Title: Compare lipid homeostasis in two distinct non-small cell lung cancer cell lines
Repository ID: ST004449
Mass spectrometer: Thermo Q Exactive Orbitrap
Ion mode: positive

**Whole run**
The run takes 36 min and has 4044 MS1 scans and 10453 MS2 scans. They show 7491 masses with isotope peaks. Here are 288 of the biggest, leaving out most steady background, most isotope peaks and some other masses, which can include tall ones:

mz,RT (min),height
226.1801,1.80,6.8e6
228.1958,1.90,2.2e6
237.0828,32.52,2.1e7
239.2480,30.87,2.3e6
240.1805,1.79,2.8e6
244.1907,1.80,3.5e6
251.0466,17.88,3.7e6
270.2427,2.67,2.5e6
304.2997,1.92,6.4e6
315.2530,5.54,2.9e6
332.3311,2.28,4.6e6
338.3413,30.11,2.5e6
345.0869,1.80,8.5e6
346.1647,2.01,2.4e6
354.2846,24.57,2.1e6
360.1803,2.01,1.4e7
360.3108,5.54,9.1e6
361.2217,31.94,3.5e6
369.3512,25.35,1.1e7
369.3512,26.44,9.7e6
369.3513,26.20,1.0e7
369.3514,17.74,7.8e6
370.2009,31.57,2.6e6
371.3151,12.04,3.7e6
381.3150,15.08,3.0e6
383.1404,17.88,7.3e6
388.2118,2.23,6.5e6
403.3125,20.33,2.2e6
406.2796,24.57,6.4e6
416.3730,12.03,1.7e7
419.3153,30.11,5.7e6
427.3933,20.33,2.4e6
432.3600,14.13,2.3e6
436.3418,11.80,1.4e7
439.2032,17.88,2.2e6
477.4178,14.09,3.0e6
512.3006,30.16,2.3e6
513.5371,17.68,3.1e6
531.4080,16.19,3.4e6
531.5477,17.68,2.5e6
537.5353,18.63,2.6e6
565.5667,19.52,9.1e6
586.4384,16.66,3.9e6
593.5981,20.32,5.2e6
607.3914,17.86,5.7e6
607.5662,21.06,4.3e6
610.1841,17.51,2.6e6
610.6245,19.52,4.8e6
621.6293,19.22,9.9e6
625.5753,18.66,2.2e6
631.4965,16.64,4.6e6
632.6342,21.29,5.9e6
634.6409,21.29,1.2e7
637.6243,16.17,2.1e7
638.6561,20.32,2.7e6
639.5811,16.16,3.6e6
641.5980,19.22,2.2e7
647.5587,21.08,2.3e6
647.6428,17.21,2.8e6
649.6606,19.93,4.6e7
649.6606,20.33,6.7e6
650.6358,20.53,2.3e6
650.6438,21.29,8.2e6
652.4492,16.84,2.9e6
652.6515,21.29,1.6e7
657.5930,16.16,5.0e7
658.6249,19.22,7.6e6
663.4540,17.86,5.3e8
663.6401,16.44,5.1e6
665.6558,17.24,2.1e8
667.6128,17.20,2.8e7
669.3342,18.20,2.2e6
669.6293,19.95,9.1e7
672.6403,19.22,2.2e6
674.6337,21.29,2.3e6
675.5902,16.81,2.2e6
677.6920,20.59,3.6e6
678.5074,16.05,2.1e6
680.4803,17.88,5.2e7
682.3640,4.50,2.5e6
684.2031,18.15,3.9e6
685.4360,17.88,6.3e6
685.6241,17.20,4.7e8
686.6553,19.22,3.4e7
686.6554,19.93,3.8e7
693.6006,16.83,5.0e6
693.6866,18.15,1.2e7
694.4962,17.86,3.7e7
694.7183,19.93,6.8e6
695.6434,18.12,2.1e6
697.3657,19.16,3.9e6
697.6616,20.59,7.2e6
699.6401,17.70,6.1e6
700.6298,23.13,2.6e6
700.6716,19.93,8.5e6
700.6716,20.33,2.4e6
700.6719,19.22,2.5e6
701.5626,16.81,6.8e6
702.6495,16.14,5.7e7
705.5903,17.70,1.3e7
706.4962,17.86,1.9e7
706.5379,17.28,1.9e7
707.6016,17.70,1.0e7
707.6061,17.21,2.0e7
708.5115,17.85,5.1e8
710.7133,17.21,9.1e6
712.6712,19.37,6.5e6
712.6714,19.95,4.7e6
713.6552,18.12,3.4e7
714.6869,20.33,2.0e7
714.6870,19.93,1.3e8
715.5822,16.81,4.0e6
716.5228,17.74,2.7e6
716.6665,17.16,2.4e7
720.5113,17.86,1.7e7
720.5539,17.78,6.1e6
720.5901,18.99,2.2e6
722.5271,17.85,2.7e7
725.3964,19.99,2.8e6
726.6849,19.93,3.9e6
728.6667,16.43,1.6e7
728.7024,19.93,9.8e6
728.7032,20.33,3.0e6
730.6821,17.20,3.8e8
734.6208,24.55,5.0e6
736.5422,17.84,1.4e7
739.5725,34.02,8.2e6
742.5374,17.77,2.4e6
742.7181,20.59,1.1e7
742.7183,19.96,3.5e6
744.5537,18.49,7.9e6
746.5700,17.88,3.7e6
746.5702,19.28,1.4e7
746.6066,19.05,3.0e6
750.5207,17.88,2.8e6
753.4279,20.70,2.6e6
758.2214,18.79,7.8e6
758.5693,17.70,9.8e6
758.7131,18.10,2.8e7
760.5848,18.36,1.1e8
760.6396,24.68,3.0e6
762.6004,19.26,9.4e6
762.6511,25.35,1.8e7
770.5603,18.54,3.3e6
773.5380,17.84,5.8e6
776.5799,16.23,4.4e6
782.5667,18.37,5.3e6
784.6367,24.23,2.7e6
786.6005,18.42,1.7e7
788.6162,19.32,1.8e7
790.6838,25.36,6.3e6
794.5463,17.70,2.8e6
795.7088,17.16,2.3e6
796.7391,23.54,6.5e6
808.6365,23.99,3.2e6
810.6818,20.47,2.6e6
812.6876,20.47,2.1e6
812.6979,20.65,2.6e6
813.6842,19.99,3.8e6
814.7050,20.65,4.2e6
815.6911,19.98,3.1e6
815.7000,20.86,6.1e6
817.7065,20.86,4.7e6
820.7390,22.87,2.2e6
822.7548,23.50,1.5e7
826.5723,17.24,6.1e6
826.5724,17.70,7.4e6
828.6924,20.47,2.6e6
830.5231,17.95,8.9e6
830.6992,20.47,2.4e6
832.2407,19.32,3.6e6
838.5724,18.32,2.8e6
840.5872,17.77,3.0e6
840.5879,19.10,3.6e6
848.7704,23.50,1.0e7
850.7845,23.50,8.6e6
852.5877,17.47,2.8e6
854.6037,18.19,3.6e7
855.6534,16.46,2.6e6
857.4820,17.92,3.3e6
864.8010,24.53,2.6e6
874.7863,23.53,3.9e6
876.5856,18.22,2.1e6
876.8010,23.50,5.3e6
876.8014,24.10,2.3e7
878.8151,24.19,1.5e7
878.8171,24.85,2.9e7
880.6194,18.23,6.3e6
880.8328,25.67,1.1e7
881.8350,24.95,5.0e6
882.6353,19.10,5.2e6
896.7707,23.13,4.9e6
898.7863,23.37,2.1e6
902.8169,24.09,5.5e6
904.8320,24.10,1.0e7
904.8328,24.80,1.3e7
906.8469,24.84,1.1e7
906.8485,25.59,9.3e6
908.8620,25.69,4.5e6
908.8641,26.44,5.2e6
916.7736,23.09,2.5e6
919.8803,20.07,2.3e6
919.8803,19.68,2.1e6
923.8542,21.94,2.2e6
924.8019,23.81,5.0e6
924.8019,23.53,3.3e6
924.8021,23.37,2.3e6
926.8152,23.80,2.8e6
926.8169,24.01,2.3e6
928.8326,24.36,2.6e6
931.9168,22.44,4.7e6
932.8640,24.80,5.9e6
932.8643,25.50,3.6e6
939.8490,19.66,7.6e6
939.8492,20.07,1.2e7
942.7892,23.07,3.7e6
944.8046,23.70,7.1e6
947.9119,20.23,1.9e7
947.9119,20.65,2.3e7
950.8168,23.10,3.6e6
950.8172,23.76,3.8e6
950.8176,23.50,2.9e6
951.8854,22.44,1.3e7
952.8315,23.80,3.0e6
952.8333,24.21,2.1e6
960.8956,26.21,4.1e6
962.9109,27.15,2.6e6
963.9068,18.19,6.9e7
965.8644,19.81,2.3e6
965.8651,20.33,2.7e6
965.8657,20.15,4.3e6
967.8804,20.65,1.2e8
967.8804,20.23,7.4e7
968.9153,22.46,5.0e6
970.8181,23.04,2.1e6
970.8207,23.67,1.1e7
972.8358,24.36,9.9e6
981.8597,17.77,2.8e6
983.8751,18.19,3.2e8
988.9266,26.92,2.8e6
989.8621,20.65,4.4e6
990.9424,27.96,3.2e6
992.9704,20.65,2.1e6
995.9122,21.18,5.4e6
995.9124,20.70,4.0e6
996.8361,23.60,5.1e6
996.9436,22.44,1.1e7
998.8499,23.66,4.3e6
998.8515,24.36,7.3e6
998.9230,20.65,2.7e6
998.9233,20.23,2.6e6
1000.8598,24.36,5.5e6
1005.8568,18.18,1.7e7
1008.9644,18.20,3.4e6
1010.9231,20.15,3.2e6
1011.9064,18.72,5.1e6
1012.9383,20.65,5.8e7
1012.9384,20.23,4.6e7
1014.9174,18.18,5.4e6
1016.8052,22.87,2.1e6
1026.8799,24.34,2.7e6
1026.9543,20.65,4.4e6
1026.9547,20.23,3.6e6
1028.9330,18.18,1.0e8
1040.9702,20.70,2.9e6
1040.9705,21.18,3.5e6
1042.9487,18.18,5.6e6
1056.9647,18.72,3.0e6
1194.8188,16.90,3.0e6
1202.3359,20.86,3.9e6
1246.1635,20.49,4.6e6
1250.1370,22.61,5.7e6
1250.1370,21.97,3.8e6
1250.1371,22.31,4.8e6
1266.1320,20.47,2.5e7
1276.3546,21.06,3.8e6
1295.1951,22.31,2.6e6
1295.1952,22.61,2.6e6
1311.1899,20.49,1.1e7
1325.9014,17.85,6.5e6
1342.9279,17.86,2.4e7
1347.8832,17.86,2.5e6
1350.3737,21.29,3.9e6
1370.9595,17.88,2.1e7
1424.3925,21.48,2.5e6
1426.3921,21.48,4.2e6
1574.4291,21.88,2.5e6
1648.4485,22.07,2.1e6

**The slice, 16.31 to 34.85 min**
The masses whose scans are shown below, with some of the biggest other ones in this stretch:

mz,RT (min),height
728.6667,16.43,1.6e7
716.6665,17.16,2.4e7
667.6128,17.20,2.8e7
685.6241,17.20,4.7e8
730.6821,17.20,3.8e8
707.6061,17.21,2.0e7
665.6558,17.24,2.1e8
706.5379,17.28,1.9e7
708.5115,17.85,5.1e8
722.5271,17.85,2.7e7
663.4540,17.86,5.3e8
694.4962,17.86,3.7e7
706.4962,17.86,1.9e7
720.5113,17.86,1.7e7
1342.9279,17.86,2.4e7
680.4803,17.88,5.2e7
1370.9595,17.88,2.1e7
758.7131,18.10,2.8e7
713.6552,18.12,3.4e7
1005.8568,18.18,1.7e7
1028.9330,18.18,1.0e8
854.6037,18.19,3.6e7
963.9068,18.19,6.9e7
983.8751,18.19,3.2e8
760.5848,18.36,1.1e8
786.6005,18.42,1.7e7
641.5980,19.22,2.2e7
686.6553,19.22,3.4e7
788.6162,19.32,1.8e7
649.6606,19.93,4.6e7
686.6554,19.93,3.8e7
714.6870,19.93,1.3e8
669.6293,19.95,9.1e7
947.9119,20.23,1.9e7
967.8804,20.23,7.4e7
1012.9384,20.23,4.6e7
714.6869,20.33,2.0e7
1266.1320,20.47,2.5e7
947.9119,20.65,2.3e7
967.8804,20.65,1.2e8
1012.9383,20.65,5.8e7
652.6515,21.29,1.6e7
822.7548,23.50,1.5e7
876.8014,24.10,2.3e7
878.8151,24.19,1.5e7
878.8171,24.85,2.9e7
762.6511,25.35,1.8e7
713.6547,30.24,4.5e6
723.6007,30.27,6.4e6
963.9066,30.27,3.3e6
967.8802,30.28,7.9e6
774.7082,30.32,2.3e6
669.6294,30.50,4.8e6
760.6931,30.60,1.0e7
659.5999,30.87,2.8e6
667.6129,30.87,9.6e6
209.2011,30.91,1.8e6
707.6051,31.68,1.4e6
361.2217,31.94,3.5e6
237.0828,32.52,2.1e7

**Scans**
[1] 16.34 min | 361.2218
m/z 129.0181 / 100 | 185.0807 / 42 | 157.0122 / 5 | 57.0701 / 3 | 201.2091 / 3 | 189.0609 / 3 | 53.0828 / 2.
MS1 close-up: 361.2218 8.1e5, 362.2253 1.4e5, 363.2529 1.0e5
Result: Tributyl citrate, CCCCOC(=O)CC(O)(CC(=O)OCCCC)C(=O)OCCCC or a close isomer (C18H32O7, [M+H]+). Estimated probability 0.92. Likely class: Carboxylic acids and derivatives.
Candidates for C18H32O7 [M+H]+, with the chance of each:
41% Tributyl citrate, CCCCOC(=O)CC(O)(CC(=O)OCCCC)C(=O)OCCCC
5% tris(2-methylpropyl) 2-hydroxypropane-1,2,3-tricarboxylate, CC(C)COC(=O)CC(O)(CC(=O)OCC(C)C)C(=O)OCC(C)C
54% not listed
Annotated peaks:
129.0181: C5H5O4+
157.0122: C6H5O5+
185.0807: C9H13O4+

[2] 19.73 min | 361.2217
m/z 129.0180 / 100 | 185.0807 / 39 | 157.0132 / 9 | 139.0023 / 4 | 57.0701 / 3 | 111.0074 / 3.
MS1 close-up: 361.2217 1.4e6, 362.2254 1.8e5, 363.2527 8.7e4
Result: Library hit: Tributyl citrate; C18H32O7; [M+H]+; CCCCOC(=O)CC(O)(CC(=O)OCCCC)C(=O)OCCCC. (Organic acids and derivatives > Carboxylic acids and derivatives).
Annotated peaks:
57.0701: C4H9+ (piece *CCCC)
111.0074: C5H3O3+
129.0180: C5H5O4+
157.0132: C6H5O5+
185.0807: C9H13O4+

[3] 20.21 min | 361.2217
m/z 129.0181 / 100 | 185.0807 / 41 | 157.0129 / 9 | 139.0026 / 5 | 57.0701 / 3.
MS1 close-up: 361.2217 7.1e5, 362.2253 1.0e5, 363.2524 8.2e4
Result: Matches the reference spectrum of Tributyl citrate. Formula C18H32O7, ion [M+H]+, structure CCCCOC(=O)CC(O)(CC(=O)OCCCC)C(=O)OCCCC. Class: Carboxylic acids and derivatives.
Annotated peaks:
57.0701: C4H9+ (piece *CCCC)
129.0181: C5H5O4+
157.0129: C6H5O5+
185.0807: C9H13O4+

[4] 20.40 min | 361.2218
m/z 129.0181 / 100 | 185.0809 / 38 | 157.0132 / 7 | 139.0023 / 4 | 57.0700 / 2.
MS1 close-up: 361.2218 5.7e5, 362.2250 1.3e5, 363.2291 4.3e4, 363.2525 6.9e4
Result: Level 2: Tributyl citrate | C18H32O7 | [M+H]+ | CCCCOC(=O)CC(O)(CC(=O)OCCCC)C(=O)OCCCC. Compound class: Organic acids and derivatives / Carboxylic acids and derivatives.
Annotated peaks:
57.0700: C4H9+ (piece *CCCC)
129.0181: C5H5O4+
157.0132: C6H5O5+
185.0809: C9H13O4+

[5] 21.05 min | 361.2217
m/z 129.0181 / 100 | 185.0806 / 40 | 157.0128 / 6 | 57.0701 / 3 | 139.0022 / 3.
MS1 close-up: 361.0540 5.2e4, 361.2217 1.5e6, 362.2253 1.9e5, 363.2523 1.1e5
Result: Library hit: Tributyl citrate; C18H32O7; [M+H]+; C(C)CCOC(=O)C(O)(CC(=O)OCCCC)CC(=O)OCCCC. Belongs to Organic acids and derivatives > Carboxylic acids and derivatives.
Annotated peaks:
57.0701: C4H9+ (piece *CCCC)
129.0181: C5H5O4+
157.0128: C6H5O5+
185.0806: C9H13O4+

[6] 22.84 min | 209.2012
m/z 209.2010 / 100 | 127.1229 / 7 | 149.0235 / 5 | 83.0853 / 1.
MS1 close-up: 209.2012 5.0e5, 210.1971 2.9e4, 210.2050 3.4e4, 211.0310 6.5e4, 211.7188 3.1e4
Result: The ion is C13H25N2+. Estimated probability 0.96.
Annotated peaks:
83.0853: C6H11+
127.1229: C7H15N2+ loss of C6H10
209.2010: precursor

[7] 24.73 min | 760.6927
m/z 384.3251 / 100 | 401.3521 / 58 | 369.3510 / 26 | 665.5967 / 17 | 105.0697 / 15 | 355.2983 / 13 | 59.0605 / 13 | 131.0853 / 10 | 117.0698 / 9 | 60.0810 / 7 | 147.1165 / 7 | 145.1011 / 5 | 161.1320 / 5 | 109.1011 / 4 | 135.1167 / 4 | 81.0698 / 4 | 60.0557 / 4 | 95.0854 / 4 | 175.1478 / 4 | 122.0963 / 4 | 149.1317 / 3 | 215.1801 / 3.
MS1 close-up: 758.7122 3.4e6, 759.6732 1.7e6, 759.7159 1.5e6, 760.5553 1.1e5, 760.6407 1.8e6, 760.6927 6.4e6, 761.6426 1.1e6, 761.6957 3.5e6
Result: Fragments with one fitting formula: 147.1165 C11H15+, 131.0853 C10H11+, 117.0698 C9H9+, 105.0697 C8H9+, 60.0810 C3H10N+, 59.0605 C2H7N2+. No formula scored well. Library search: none.

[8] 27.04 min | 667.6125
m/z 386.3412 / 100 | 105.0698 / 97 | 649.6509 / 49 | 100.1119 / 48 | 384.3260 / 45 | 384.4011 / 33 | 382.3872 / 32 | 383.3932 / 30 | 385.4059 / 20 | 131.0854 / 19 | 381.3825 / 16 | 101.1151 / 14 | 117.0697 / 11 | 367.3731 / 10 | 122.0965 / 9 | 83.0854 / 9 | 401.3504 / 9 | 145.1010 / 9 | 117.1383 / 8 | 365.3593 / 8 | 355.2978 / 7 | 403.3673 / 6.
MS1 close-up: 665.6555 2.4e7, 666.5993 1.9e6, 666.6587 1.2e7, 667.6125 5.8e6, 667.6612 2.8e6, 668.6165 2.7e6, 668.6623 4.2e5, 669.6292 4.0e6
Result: Tentative composition C44H79N2O2+. This ion alone may not settle the call. Estimated probability 0.66.
Annotated peaks:
83.0854: C6H11+
100.1119: C6H14N+
105.0698: C8H9+
117.0697: C9H9+
117.1383: C6H17N2+
122.0965: C8H12N+
131.0854: C10H11+
145.1010: C11H13+
355.2978: C25H39O+
381.3825: C24H49N2O+
384.3260: C26H42NO+
386.3412: C26H44NO+
403.3673: C26H47N2O+

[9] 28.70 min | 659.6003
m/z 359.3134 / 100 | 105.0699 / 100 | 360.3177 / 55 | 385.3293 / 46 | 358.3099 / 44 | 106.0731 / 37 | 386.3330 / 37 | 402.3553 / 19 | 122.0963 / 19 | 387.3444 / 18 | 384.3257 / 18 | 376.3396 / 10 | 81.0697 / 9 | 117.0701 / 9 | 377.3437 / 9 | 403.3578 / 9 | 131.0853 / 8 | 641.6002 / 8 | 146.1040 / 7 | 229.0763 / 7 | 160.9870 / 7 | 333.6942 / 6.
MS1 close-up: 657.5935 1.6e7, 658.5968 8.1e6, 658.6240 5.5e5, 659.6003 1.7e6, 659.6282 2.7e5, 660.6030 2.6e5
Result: Fragments with one fitting formula: 131.0853 C10H11+, 122.0963 C8H12N+, 117.0701 C9H9+, 105.0699 C8H9+, 81.0697 C6H9+. No formula scored well. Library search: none.

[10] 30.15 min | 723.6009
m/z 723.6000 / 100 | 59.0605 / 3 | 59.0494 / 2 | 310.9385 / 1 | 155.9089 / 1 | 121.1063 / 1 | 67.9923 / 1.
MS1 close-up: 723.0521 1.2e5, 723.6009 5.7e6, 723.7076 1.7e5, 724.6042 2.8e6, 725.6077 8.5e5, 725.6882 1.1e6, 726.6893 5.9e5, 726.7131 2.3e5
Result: Fragments with one fitting formula: 59.0605 C2H7N2+, 59.0494 C3H7O+. No formula scored well. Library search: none.

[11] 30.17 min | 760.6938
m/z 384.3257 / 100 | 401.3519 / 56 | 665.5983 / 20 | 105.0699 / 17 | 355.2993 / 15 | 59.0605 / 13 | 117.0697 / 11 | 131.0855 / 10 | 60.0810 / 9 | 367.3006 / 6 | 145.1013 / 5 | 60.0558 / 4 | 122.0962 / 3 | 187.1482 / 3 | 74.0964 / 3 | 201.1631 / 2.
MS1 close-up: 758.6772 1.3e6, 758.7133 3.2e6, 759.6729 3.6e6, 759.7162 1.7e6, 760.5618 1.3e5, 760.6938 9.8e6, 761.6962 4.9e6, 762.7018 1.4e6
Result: Fragments with one fitting formula: 131.0855 C10H11+, 117.0697 C9H9+, 105.0699 C8H9+, 60.0810 C3H10N+, 59.0605 C2H7N2+. No formula scored well. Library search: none.

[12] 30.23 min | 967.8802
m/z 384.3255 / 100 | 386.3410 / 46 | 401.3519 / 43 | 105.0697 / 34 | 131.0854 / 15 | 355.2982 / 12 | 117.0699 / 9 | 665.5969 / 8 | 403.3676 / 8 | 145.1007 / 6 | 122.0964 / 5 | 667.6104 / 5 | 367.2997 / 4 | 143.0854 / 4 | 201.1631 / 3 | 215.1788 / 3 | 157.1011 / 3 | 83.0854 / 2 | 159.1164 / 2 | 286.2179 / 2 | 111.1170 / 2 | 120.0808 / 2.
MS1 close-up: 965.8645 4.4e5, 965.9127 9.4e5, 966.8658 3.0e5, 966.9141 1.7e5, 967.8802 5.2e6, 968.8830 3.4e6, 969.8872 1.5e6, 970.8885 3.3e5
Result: Fragments with one fitting formula: 145.1007 C11H13+, 131.0854 C10H11+, 122.0964 C8H12N+, 117.0699 C9H9+, 105.0697 C8H9+. No formula scored well. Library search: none.

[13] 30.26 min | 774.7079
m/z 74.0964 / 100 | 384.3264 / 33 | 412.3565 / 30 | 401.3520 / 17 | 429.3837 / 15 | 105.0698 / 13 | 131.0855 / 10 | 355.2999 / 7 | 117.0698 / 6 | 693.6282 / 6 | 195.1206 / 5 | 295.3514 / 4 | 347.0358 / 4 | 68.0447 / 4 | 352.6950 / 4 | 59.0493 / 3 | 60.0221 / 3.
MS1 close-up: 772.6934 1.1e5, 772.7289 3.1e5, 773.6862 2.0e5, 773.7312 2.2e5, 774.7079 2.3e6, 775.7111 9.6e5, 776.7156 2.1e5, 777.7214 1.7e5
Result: Fragments with one fitting formula: 131.0855 C10H11+, 117.0698 C9H9+, 105.0698 C8H9+, 74.0964 C4H12N+. No formula scored well. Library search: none.

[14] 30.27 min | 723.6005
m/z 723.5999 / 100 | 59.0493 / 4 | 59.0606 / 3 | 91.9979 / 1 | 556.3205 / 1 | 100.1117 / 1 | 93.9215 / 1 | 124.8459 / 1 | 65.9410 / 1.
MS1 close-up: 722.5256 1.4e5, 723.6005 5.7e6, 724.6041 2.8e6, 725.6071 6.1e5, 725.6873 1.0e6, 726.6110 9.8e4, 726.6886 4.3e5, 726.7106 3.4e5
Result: Fragments with one fitting formula: 100.1117 C6H14N+, 59.0606 C2H7N2+, 59.0493 C3H7O+. No formula scored well. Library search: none.

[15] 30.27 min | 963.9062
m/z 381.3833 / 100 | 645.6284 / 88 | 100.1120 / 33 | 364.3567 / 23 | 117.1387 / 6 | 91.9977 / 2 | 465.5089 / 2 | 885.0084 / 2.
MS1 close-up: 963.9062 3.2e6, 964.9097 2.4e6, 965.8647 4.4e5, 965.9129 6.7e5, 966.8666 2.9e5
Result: Fragments with one fitting formula: 117.1387 C6H17N2+, 100.1120 C6H14N+. No formula scored well. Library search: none.

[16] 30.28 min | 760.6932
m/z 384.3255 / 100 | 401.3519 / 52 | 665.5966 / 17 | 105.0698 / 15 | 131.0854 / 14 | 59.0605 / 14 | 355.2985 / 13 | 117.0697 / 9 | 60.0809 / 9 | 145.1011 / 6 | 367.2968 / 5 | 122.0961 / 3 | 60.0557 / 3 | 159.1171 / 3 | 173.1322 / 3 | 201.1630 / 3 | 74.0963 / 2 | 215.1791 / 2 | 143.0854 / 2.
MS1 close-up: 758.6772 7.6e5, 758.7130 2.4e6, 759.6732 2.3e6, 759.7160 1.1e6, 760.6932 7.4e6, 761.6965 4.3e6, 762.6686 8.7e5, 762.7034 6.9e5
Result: Fragments with one fitting formula: 145.1011 C11H13+, 131.0854 C10H11+, 117.0697 C9H9+, 105.0698 C8H9+, 60.0809 C3H10N+, 59.0605 C2H7N2+. No formula scored well. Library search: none.

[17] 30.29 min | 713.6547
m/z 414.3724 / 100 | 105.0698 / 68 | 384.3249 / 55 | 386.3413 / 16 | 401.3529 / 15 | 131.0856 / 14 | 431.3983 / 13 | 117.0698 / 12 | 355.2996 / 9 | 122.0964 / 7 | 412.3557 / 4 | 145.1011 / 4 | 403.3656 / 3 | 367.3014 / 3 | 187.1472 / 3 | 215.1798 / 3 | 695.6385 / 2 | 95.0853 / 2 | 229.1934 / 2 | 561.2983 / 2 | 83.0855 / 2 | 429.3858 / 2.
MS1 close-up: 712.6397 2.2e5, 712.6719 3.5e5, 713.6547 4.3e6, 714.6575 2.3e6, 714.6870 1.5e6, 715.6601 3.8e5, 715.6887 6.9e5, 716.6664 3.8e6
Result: Ranked ion formulas (unconfirmed): C46H85N2O3+, score 0.75. If right, neutral C46H84N2O3, [M+H]+. Under C46H85N2O3+: peaks explained: 431.3983 C28H51N2O+, 414.3724 C28H48NO+, 412.3557 C28H46NO+, 401.3529 C26H45N2O+, 386.3413 C26H44NO+, 384.3249 C26H42NO+, 355.2996 C25H39O+, 145.1011 C11H13+, 131.0856 C10H11+, 122.0964 C8H12N+, 117.0698 C9H9+, 105.0698 C8H9+. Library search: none.

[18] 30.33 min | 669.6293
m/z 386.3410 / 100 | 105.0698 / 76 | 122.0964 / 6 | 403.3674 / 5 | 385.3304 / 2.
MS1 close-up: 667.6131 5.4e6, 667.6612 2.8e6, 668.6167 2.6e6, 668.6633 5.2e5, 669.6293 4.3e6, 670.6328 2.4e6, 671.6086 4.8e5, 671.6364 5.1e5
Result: [M+H]+ of C44H80N2O2; a weak lead is CCCCCCCCCCCCCCCCCC(=O)NCc1cccc(CNC(=O)CCCCCCCCCCCCCCCCC)c1 or something close to it. Estimated probability 0.62.
Annotated peaks:
105.0698: C8H9+
122.0964: C8H12N+
386.3410: C26H44NO+
403.3674: C26H47N2O+

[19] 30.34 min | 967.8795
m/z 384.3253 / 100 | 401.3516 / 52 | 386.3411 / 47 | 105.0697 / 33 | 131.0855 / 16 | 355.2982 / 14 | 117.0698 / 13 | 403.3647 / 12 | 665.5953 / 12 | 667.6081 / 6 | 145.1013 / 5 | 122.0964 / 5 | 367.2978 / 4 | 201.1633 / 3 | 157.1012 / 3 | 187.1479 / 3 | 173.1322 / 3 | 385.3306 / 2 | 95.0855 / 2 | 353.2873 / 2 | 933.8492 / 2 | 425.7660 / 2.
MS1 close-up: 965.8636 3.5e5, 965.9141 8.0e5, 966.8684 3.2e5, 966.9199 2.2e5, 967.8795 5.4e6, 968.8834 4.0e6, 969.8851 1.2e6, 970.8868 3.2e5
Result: Fragments with one fitting formula: 145.1013 C11H13+, 131.0855 C10H11+, 117.0698 C9H9+, 105.0697 C8H9+. No formula scored well. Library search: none.

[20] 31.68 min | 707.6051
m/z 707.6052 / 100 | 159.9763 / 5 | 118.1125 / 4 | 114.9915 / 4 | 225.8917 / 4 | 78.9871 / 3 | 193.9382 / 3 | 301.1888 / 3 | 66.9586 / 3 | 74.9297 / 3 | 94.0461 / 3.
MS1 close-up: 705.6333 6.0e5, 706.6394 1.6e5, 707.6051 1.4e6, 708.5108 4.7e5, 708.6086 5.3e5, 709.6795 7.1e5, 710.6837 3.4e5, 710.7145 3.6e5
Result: Tentative composition C44H80N2NaO3+. This ion alone may not settle the call.

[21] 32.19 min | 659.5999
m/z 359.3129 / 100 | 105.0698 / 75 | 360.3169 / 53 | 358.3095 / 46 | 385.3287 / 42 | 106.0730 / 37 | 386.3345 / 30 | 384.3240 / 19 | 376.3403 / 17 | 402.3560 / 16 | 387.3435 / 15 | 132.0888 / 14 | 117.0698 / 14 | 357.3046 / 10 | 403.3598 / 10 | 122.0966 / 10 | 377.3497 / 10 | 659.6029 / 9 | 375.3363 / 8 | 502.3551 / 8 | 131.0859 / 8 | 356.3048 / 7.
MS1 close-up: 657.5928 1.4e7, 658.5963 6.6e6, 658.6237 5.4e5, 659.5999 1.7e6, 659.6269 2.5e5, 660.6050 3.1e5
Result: Fragments with one fitting formula: 131.0859 C10H11+, 122.0966 C8H12N+, 117.0698 C9H9+, 105.0698 C8H9+. No formula scored well. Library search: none.

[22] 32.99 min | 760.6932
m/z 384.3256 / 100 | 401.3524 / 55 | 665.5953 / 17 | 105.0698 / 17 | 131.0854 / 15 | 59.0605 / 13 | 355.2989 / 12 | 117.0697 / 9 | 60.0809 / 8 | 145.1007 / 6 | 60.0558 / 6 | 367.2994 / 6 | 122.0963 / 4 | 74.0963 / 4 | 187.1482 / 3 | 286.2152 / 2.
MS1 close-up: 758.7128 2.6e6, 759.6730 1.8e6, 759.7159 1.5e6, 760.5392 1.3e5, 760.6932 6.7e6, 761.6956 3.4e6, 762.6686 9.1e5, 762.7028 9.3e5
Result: Fragments with one fitting formula: 145.1007 C11H13+, 131.0854 C10H11+, 117.0697 C9H9+, 105.0698 C8H9+, 60.0809 C3H10N+, 59.0605 C2H7N2+. No formula scored well. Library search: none.

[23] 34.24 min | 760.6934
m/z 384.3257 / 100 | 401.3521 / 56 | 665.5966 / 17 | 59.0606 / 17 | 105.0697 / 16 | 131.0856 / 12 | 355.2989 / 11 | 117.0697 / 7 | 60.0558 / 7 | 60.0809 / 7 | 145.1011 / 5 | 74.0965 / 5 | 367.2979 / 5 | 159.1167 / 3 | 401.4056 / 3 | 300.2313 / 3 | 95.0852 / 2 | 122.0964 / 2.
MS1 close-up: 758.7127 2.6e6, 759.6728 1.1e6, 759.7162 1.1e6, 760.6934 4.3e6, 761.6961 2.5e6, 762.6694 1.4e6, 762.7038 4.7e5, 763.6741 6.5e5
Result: Fragments with one fitting formula: 145.1011 C11H13+, 131.0856 C10H11+, 117.0697 C9H9+, 105.0697 C8H9+, 74.0965 C4H12N+, 60.0809 C3H10N+, 59.0606 C2H7N2+. No formula scored well. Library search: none.

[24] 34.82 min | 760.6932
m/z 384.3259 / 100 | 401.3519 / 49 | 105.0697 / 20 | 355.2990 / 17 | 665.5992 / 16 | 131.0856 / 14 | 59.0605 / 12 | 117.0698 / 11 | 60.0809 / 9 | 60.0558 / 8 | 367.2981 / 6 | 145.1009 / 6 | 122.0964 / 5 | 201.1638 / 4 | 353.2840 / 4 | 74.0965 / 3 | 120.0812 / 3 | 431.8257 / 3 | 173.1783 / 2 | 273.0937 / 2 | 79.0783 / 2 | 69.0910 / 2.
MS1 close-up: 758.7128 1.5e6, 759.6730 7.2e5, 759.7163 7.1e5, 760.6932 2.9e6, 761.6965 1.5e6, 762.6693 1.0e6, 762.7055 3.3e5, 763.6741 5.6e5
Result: Fragments with one fitting formula: 145.1009 C11H13+, 131.0856 C10H11+, 117.0698 C9H9+, 105.0697 C8H9+, 60.0809 C3H10N+, 59.0605 C2H7N2+. No formula scored well. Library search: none.

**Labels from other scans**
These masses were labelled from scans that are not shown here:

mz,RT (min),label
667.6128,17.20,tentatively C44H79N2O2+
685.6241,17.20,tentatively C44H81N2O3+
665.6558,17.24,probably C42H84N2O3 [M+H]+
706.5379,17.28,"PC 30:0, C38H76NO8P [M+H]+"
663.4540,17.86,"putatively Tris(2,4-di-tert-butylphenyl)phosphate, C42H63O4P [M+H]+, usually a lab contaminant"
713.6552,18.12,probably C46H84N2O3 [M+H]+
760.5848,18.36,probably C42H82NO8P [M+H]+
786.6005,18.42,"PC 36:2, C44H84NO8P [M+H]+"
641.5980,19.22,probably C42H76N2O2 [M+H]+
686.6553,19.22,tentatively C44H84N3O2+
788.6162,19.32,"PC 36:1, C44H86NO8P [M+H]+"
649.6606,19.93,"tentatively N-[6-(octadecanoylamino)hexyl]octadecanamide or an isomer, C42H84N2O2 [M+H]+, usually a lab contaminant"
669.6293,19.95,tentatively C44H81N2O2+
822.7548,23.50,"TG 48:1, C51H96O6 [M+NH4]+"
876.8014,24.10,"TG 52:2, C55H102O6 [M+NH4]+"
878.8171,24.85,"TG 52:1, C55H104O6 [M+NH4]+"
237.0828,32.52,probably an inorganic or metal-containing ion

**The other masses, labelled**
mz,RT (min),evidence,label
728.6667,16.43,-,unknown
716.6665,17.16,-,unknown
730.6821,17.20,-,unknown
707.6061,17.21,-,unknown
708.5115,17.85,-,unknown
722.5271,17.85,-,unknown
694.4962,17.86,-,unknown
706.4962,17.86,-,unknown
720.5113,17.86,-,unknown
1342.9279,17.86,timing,"probably [2M+NH4]+ of the molecule that gives 663.4540 (putatively Tris(2,4-di-tert-butylphenyl)phosphate), usually a lab contaminant"
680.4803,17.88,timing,"probably [M+NH4]+ of the molecule that gives 663.4540 (putatively Tris(2,4-di-tert-butylphenyl)phosphate), usually a lab contaminant"
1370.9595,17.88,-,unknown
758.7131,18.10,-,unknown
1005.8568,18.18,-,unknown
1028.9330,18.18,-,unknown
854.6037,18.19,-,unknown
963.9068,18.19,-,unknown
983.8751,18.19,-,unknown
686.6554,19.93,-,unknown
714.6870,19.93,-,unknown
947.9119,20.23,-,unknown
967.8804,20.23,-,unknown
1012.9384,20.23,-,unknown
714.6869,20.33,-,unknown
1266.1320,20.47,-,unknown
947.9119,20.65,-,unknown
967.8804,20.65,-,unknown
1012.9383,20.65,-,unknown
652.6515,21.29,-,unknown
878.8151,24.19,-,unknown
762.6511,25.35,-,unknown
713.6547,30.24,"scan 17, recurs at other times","unknown (perhaps background, or a peak's tail)"
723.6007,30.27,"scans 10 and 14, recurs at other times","unknown (perhaps background, or a peak's tail)"
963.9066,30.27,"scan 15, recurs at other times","unknown (perhaps background, or a peak's tail)"
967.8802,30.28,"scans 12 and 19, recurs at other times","unknown (perhaps background, or a peak's tail)"
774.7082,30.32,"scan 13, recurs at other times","unknown (perhaps background, or a peak's tail)"
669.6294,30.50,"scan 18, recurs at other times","tentatively CCCCCCCCCCCCCCCCCC(=O)NCc1cccc(CNC(=O)CCCCCCCCCCCCCCCCC)c1 or an isomer, C44H80N2O2 [M+H]+, usually a lab contaminant (perhaps background, or a peak's tail)"
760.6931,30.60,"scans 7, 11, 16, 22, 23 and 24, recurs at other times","unknown (perhaps background, or a peak's tail)"
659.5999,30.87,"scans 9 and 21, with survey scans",probably an isotope peak of 657.5929
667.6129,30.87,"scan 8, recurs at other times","tentatively C44H79N2O2+ (perhaps background, or a peak's tail)"
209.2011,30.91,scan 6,C13H25N2+
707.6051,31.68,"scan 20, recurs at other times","tentatively C44H80N2NaO3+ (perhaps background, or a peak's tail)"
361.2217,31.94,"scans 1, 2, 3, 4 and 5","Tributyl citrate or an isomer, C18H32O7 [M+H]+, usually a lab contaminant"

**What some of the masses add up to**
- At 17.86 min, 3 masses probably come from one molecule, putatively Tris(2,4-di-tert-butylphenyl)phosphate (C42H63O4P), usually a lab contaminant: 663.4540 [M+H]+, 680.4803 [M+NH4]+ and 1342.9279 [2M+NH4]+.